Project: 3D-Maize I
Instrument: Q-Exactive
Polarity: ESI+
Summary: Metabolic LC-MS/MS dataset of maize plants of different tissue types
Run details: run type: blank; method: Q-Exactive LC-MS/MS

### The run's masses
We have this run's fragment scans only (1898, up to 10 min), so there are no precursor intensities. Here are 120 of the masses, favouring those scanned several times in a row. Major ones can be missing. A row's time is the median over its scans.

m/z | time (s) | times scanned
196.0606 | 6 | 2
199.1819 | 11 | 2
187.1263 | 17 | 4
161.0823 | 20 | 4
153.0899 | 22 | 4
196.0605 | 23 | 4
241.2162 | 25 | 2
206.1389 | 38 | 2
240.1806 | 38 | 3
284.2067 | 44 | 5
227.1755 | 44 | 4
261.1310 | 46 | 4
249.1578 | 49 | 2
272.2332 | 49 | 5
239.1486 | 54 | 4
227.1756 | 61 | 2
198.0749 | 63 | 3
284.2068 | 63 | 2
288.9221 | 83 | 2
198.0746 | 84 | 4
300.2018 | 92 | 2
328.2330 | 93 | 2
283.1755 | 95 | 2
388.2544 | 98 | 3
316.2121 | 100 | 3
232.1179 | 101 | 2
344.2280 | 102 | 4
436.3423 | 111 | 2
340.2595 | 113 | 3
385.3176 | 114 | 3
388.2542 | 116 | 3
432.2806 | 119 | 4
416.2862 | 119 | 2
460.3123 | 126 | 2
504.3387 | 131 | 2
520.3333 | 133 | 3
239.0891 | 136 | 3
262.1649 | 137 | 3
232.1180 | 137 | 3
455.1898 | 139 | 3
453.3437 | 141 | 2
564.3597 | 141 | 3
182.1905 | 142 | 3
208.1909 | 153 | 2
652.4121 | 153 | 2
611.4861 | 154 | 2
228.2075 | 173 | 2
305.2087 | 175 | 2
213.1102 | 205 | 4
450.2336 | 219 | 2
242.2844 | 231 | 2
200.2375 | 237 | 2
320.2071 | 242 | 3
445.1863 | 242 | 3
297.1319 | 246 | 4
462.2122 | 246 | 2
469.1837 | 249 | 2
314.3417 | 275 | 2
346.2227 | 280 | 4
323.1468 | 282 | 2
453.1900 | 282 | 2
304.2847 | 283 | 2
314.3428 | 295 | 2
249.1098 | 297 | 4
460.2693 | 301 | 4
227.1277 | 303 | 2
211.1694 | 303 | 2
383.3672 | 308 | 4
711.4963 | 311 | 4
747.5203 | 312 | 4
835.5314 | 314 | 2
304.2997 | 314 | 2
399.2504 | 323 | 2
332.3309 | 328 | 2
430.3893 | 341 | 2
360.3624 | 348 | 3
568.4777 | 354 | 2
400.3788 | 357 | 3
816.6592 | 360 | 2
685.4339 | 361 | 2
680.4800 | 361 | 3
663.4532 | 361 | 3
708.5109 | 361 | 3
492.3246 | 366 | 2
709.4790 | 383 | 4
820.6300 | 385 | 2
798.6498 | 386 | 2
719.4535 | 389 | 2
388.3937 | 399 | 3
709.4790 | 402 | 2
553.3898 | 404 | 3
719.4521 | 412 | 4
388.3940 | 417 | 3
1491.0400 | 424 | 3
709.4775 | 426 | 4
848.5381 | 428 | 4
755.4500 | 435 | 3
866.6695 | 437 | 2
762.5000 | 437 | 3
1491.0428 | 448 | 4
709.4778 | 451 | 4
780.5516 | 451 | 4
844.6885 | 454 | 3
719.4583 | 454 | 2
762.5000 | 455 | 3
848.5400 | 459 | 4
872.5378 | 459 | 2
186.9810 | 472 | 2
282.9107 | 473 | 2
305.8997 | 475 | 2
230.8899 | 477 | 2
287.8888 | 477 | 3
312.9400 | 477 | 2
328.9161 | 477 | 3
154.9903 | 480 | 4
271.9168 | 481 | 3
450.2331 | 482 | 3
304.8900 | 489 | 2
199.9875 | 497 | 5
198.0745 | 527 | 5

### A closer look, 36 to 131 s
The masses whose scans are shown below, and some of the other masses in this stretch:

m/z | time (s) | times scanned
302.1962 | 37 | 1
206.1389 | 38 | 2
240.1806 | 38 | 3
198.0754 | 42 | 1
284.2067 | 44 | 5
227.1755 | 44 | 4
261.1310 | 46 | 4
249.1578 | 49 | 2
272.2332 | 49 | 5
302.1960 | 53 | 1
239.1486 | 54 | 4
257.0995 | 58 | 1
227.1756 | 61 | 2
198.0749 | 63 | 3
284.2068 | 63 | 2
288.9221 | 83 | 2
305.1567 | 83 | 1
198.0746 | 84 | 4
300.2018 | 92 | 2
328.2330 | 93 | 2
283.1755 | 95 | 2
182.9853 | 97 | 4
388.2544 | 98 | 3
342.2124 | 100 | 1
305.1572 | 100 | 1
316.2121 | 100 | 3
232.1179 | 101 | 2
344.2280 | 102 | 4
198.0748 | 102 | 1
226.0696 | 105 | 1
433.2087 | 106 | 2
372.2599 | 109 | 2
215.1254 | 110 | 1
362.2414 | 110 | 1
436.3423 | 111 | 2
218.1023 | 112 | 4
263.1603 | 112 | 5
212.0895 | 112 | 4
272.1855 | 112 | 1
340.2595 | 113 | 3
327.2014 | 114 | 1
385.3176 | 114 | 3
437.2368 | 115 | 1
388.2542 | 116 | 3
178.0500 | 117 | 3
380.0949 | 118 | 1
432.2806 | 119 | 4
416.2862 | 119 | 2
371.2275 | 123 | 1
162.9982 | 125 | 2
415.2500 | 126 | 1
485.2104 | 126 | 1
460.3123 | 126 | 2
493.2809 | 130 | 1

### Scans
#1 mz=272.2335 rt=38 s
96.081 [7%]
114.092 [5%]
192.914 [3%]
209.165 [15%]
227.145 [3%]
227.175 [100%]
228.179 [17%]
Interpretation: Mass differences fit C2H7N to 227.175. Small ions: 96.081 C6H10N+. Formula candidates: C14H30N3O2+ 0.39. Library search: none.

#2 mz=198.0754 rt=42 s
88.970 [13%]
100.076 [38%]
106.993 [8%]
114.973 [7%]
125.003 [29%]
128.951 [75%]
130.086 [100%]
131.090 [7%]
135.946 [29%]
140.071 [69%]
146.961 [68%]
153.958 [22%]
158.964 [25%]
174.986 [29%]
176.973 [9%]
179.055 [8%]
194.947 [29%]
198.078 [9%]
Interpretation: Formula: undetermined. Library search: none.

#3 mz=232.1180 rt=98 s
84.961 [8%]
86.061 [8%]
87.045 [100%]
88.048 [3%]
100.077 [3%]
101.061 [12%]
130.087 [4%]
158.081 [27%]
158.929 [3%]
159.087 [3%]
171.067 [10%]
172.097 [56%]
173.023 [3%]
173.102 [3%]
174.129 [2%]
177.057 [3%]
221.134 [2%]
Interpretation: Mass differences fit C2H4O2 to 172.097. Tentatively 2-[acetyl(2-acetyloxyethyl)amino]ethyl acetate, CC(=O)OCCN(CCOC(C)=O)C(C)=O (C10H17NO5, [M+H]+). Class: Carboxylic acids and derivatives.
Structure candidates for C10H17NO5 [M+H]+, most likely first: 2-[acetyl(2-acetyloxyethyl)amino]ethyl acetate, CC(=O)OCCN(CCOC(C)=O)C(C)=O (51%); something else (49%)

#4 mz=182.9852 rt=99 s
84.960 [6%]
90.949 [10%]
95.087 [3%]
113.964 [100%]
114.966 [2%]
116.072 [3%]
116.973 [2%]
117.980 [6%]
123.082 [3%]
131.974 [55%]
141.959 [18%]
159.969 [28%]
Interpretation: Likely inorganic or metal-containing ion.

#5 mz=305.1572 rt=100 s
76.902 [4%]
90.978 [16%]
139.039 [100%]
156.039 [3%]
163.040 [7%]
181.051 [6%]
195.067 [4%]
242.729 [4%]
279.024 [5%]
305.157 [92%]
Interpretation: Likely Hexaethylene glycol, OCCOCCOCCOCCOCCOCCO (C12H26O7, [M+Na]+). Class: Organooxygen compounds. This ion alone may not settle the call.

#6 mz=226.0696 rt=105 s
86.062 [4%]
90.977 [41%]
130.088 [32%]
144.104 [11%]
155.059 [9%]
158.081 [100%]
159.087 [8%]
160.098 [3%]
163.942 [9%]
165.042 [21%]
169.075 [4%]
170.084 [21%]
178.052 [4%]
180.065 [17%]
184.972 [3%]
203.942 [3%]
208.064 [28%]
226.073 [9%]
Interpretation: Mass differences fit CH2O2 to 180.065. Best ion formula, uncertain: C10H12NO5+. This scan alone may not settle the call.

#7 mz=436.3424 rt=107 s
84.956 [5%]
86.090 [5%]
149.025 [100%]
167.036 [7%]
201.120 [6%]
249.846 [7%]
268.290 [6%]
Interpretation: The ion is C26H46NO4+. This scan alone may not settle the call.

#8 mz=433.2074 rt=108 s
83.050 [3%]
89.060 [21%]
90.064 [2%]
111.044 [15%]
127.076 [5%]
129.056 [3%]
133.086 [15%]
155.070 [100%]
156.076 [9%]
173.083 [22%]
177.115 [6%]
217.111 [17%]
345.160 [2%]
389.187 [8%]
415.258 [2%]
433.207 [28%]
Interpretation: Tentatively 1,4,7,14,17,20-hexaoxacyclohexacosane-8,13,21,26-tetrone, O=C1CCCCC(=O)OCCOCCOC(=O)CCCCC(=O)OCCOCCO1 (C20H32O10, [M+H]+). Class: Carboxylic acids and derivatives.
Structure candidates for C20H32O10 [M+H]+, most likely first: 1,4,7,14,17,20-hexaoxacyclohexacosane-8,13,21,26-tetrone, O=C1CCCCC(=O)OCCOCCOC(=O)CCCCC(=O)OCCOCCO1 (64%); something else (36%)

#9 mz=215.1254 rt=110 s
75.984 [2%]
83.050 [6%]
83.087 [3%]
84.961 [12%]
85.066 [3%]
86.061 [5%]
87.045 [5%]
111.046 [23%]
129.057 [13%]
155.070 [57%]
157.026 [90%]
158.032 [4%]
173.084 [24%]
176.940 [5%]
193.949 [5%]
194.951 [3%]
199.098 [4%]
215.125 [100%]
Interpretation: Formula: undetermined. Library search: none.

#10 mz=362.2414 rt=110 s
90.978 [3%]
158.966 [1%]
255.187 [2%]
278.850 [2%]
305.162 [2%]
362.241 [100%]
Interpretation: Best ion formula, uncertain: C14H36NO9+. This ion alone may not settle the call.

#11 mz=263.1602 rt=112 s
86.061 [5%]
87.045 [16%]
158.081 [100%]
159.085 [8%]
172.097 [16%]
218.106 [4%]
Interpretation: Mass differences fit C3H9NO2 to 172.097. Best ion formula, uncertain: C11H23N2O5+.
Structure candidates, most likely first: NCCOCCOCCNC(=O)CCCC(=O)O as [M+H]+ (6%); 2-(butanoylamino)-5-ethoxy-5-oxopentanoic acid, CCCC(=O)NC(CCC(=O)OCC)C(=O)O as [M+NH4]+ (6%); something else (88%)

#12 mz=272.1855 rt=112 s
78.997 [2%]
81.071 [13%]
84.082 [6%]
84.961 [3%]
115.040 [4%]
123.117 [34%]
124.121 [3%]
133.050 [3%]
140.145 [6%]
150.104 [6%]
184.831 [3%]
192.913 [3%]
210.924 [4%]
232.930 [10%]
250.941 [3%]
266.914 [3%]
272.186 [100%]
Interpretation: Mass differences fit C5H8O4 to 140.145. Ion C14H26NO4+, likely [M+H]+ of C14H25NO4; structure open. This scan alone may not settle the call.
Structure candidates for C14H25NO4 [M+H]+, most likely first: CC1(C)CC(OC(=O)CCCC(=O)O)CC(C)(C)N1 (25%); COC(=O)CCC(=O)OC1CC(C)(C)NC(C)(C)C1 (6%); CC(CC(=O)OC1CC(C)(C)NC(C)(C)C1)C(=O)O (4%); something else (65%)

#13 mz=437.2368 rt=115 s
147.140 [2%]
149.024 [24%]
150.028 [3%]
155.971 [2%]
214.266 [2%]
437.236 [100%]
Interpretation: Likely Nonaethylene glycol, OCCOCCOCCOCCOCCOCCOCCOCCOCCO (C18H38O10, [M+Na]+). Class: Organooxygen compounds. This ion alone may not settle the call.

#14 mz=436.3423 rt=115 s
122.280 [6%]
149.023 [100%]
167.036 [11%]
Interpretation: Ion C26H46NO4+, likely [M+NH4]+ of C26H42O4; structure open. Class: Benzene and substituted derivatives.
Structure candidates for C26H42O4 [M+NH4]+, most likely first: 2-octadecoxycarbonylbenzoic acid, CCCCCCCCCCCCCCCCCCOC(=O)c1ccccc1C(=O)O (7%); Dinonyl phthalate, CCCCCCCCCOC(=O)c1ccccc1C(=O)OCCCCCCCCC (5%); Di(2,6-dimethyl-4-heptyl) phthalate, CC(C)CC(CC(C)C)OC(=O)c1ccccc1C(=O)OC(CC(C)C)CC(C)C (4%); something else (84%)

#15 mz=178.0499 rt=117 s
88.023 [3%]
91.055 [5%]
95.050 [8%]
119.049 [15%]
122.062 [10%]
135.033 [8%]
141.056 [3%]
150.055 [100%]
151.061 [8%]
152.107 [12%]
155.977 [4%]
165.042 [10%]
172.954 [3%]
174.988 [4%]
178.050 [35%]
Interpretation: Mass differences fit CO to 150.055. The ion is C9H8NO3+. This scan alone may not settle the call.
Structure candidates, most likely first: 5-Methoxyisatin, COc1ccc2c(c1)C(=O)C(=O)N2 as [M+H]+ (9%); 2-Hydroxy-7-methoxy-2H-1,4-benzoxazin-3(4H)-one, COc1ccc2c(c1)OC(O)C(=O)N2 as [M+H-H2O]+ (3%); something else (88%)

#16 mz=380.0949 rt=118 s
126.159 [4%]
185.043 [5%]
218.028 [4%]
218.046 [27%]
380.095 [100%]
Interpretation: Ion C15H19NNaO9+, likely [M+Na]+ of C15H19NO9; structure open. This scan alone may not settle the call.

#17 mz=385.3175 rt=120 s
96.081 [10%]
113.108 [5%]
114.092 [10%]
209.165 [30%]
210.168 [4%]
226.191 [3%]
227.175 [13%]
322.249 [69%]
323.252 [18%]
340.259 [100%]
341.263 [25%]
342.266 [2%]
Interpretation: Mass differences fit C2H7N to 340.259. Small ions: 96.081 C6H10N+. Formula candidates: C20H41N4O3+ 0.39. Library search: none.

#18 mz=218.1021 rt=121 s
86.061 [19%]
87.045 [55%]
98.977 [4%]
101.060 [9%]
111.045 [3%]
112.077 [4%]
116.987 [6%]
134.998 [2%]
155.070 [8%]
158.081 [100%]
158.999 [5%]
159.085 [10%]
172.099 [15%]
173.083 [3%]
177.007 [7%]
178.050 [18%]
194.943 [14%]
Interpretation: Mass differences fit C2H4O2 to 158.081, C5H8O4 to 86.061. Ion C9H16NO5+, likely [M+H]+ of C9H15NO5; structure open.

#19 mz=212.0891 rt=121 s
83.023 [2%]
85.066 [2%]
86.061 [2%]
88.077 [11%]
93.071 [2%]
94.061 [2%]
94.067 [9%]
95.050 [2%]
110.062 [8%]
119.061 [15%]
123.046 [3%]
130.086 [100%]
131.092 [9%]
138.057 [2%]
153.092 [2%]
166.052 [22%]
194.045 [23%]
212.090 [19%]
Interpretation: Fragment formulas: 130.086 C6H12NO2+, 88.077 C4H10NO+. Best ion formula, uncertain: C8H15NNaO4+. Class: Carboxylic acids and derivatives.
Structure candidates for C8H15NO4 [M+Na]+, most likely first: CC(=O)OCCN(CCO)C(C)=O (in silico) (14%); something else (86%)

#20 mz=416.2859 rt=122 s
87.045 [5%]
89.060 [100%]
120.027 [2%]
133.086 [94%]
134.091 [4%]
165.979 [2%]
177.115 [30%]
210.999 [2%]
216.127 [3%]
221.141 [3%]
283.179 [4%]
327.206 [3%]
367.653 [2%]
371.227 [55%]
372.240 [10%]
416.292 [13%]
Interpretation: Mass differences fit C2H7N to 371.227. Best ion formula, uncertain: C18H42NO9+. Class: Organooxygen compounds.

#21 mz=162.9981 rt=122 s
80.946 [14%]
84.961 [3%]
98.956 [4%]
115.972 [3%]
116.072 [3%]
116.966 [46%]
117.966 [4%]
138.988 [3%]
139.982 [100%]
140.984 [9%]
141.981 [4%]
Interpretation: Likely inorganic or metal-containing ion.

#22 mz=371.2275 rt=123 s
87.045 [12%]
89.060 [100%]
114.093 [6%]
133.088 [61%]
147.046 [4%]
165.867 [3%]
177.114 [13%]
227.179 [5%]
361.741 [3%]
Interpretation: Tentatively Octaethylene glycol, OCCOCCOCCOCCOCCOCCOCCOCCO or a related isomer (C16H34O9, [M+H]+). This ion alone may not settle the call.

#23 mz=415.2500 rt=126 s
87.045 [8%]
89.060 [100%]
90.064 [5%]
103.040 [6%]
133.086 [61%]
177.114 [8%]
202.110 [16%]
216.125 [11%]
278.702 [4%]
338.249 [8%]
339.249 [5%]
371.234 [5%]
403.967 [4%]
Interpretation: Small ions: 103.040 C4H7O3+, 89.060 C4H9O2+, 87.045 C4H7O2+. Formula: undetermined. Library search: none.

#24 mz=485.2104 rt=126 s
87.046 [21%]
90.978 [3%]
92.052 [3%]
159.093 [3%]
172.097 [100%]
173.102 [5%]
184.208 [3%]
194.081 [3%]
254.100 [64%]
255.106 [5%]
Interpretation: Assigned product ions: 254.100 C10H17NNaO5+, 172.097 C8H14NO3+. Best ion formula, uncertain: C20H34N2NaO10+. Class: Carboxylic acids and derivatives.

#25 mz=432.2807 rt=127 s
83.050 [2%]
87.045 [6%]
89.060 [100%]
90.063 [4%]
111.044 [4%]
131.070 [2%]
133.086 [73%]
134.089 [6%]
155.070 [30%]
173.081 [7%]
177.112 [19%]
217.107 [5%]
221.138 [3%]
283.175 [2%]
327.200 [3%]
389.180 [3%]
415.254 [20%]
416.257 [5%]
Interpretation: This mass peaks at the same time as that of scan 13, and together they fit one molecule, C18H38O10, as [M+Na]+ there and [M+NH4]+ here. Mass differences fit NH3 to 415.254. Likely Nonaethylene glycol, OCCOCCOCCOCCOCCOCCOCCOCCOCCO (C18H38O10, [M+NH4]+). Class: Organooxygen compounds.
Structure candidates for C18H38O10 [M+NH4]+, most likely first: Nonaethylene glycol, OCCOCCOCCOCCOCCOCCOCCOCCOCCO (86%); something else (14%)

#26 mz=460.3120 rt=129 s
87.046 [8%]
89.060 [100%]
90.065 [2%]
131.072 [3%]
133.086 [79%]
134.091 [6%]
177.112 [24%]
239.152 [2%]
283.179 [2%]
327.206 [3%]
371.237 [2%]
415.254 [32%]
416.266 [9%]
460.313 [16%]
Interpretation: Mass differences fit C2H7N to 415.254. Fragments: 133.086 C6H13O3+, 89.060 C4H9O2+. Tentatively PEG-10EO, CCOCCOCCOCCOCCOCCOCCOCCOCCOCCO (C20H42O10, [M+NH4]+). Class: Organooxygen compounds.
Structure candidates for C20H42O10 [M+NH4]+, most likely first: PEG-10EO, CCOCCOCCOCCOCCOCCOCCOCCOCCOCCO (55%); something else (45%)

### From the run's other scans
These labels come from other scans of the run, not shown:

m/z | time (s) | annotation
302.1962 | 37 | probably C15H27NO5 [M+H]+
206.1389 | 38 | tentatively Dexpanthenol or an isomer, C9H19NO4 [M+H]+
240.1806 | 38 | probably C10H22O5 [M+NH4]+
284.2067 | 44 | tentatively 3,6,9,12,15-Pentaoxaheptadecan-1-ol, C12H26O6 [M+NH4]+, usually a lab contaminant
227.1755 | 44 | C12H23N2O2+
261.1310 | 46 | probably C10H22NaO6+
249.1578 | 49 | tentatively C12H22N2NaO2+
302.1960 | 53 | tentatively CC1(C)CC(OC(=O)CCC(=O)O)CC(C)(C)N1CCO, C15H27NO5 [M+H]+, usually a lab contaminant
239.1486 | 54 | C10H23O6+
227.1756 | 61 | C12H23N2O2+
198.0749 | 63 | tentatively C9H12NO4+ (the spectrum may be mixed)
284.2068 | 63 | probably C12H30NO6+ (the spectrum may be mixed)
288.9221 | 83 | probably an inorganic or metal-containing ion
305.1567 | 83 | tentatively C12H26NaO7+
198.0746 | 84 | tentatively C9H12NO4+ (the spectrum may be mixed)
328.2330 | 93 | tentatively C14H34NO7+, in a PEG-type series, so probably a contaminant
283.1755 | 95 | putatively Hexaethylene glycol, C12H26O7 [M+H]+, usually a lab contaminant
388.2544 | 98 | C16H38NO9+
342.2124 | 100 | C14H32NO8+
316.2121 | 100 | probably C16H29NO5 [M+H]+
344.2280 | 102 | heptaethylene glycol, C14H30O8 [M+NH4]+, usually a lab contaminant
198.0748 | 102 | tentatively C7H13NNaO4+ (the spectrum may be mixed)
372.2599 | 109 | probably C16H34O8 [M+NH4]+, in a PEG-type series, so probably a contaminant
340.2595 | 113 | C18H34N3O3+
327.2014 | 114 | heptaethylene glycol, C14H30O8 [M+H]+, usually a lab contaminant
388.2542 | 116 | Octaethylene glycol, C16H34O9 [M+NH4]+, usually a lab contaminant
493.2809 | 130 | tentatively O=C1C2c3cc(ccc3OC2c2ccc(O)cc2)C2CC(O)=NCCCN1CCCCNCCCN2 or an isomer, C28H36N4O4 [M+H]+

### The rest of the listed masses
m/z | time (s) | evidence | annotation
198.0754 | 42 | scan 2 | unknown
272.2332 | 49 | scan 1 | unknown
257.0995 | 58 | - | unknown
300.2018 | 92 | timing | probably [M+NH4]+ of the molecule that gives 283.1755 (putatively Hexaethylene glycol), usually a lab contaminant
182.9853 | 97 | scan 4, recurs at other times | probably an inorganic or metal-containing ion (perhaps background, or a peak's tail)
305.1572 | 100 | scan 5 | likely Hexaethylene glycol, C12H26O7 [M+Na]+, usually a lab contaminant
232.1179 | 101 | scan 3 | tentatively 2-[acetyl(2-acetyloxyethyl)amino]ethyl acetate, C10H17NO5 [M+H]+, usually a lab contaminant
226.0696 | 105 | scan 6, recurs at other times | tentatively C10H12NO5+ (perhaps background, or a peak's tail)
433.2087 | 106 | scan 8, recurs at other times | tentatively 1,4,7,14,17,20-hexaoxacyclohexacosane-8,13,21,26-tetrone, C20H32O10 [M+H]+, usually a lab contaminant (perhaps background, or a peak's tail)
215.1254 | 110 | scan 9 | unknown
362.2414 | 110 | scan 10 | tentatively C14H36NO9+
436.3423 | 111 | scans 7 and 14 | probably C26H42O4 [M+NH4]+
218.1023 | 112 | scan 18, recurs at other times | probably C9H15NO5 [M+H]+ (perhaps background, or a peak's tail)
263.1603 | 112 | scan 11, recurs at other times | tentatively C11H23N2O5+ (perhaps background, or a peak's tail)
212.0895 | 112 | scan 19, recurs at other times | tentatively C8H15NNaO4+ (perhaps background, or a peak's tail)
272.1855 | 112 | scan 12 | probably C14H25NO4 [M+H]+
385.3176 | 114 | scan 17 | unknown
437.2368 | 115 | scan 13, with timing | probably [M+Na]+ of the molecule that gives 432.2806 (likely Nonaethylene glycol), usually a lab contaminant
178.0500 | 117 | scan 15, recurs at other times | probably C9H8NO3+ (perhaps background, or a peak's tail)
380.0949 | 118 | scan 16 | probably C15H19NO9 [M+Na]+
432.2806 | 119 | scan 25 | likely Nonaethylene glycol, C18H38O10 [M+NH4]+, usually a lab contaminant
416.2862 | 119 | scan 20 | tentatively C18H42NO9+, in a PEG-type series, so probably a contaminant
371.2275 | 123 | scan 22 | tentatively Octaethylene glycol or an isomer, C16H34O9 [M+H]+, usually a lab contaminant
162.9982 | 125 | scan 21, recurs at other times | probably an inorganic or metal-containing ion (perhaps background, or a peak's tail)
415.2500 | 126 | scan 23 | unknown
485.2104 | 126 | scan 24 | tentatively C20H34N2NaO10+
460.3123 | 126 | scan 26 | tentatively PEG-10EO, C20H42O10 [M+NH4]+, usually a lab contaminant

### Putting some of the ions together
- At 95 s, 2 masses probably come from one molecule, putatively Hexaethylene glycol (C12H26O7), usually a lab contaminant: 283.1755 [M+H]+ and 300.2018 [M+NH4]+.
- At 119 s, 2 masses probably come from one molecule, likely Nonaethylene glycol (C18H38O10), usually a lab contaminant: 432.2806 [M+NH4]+ and 437.2368 [M+Na]+.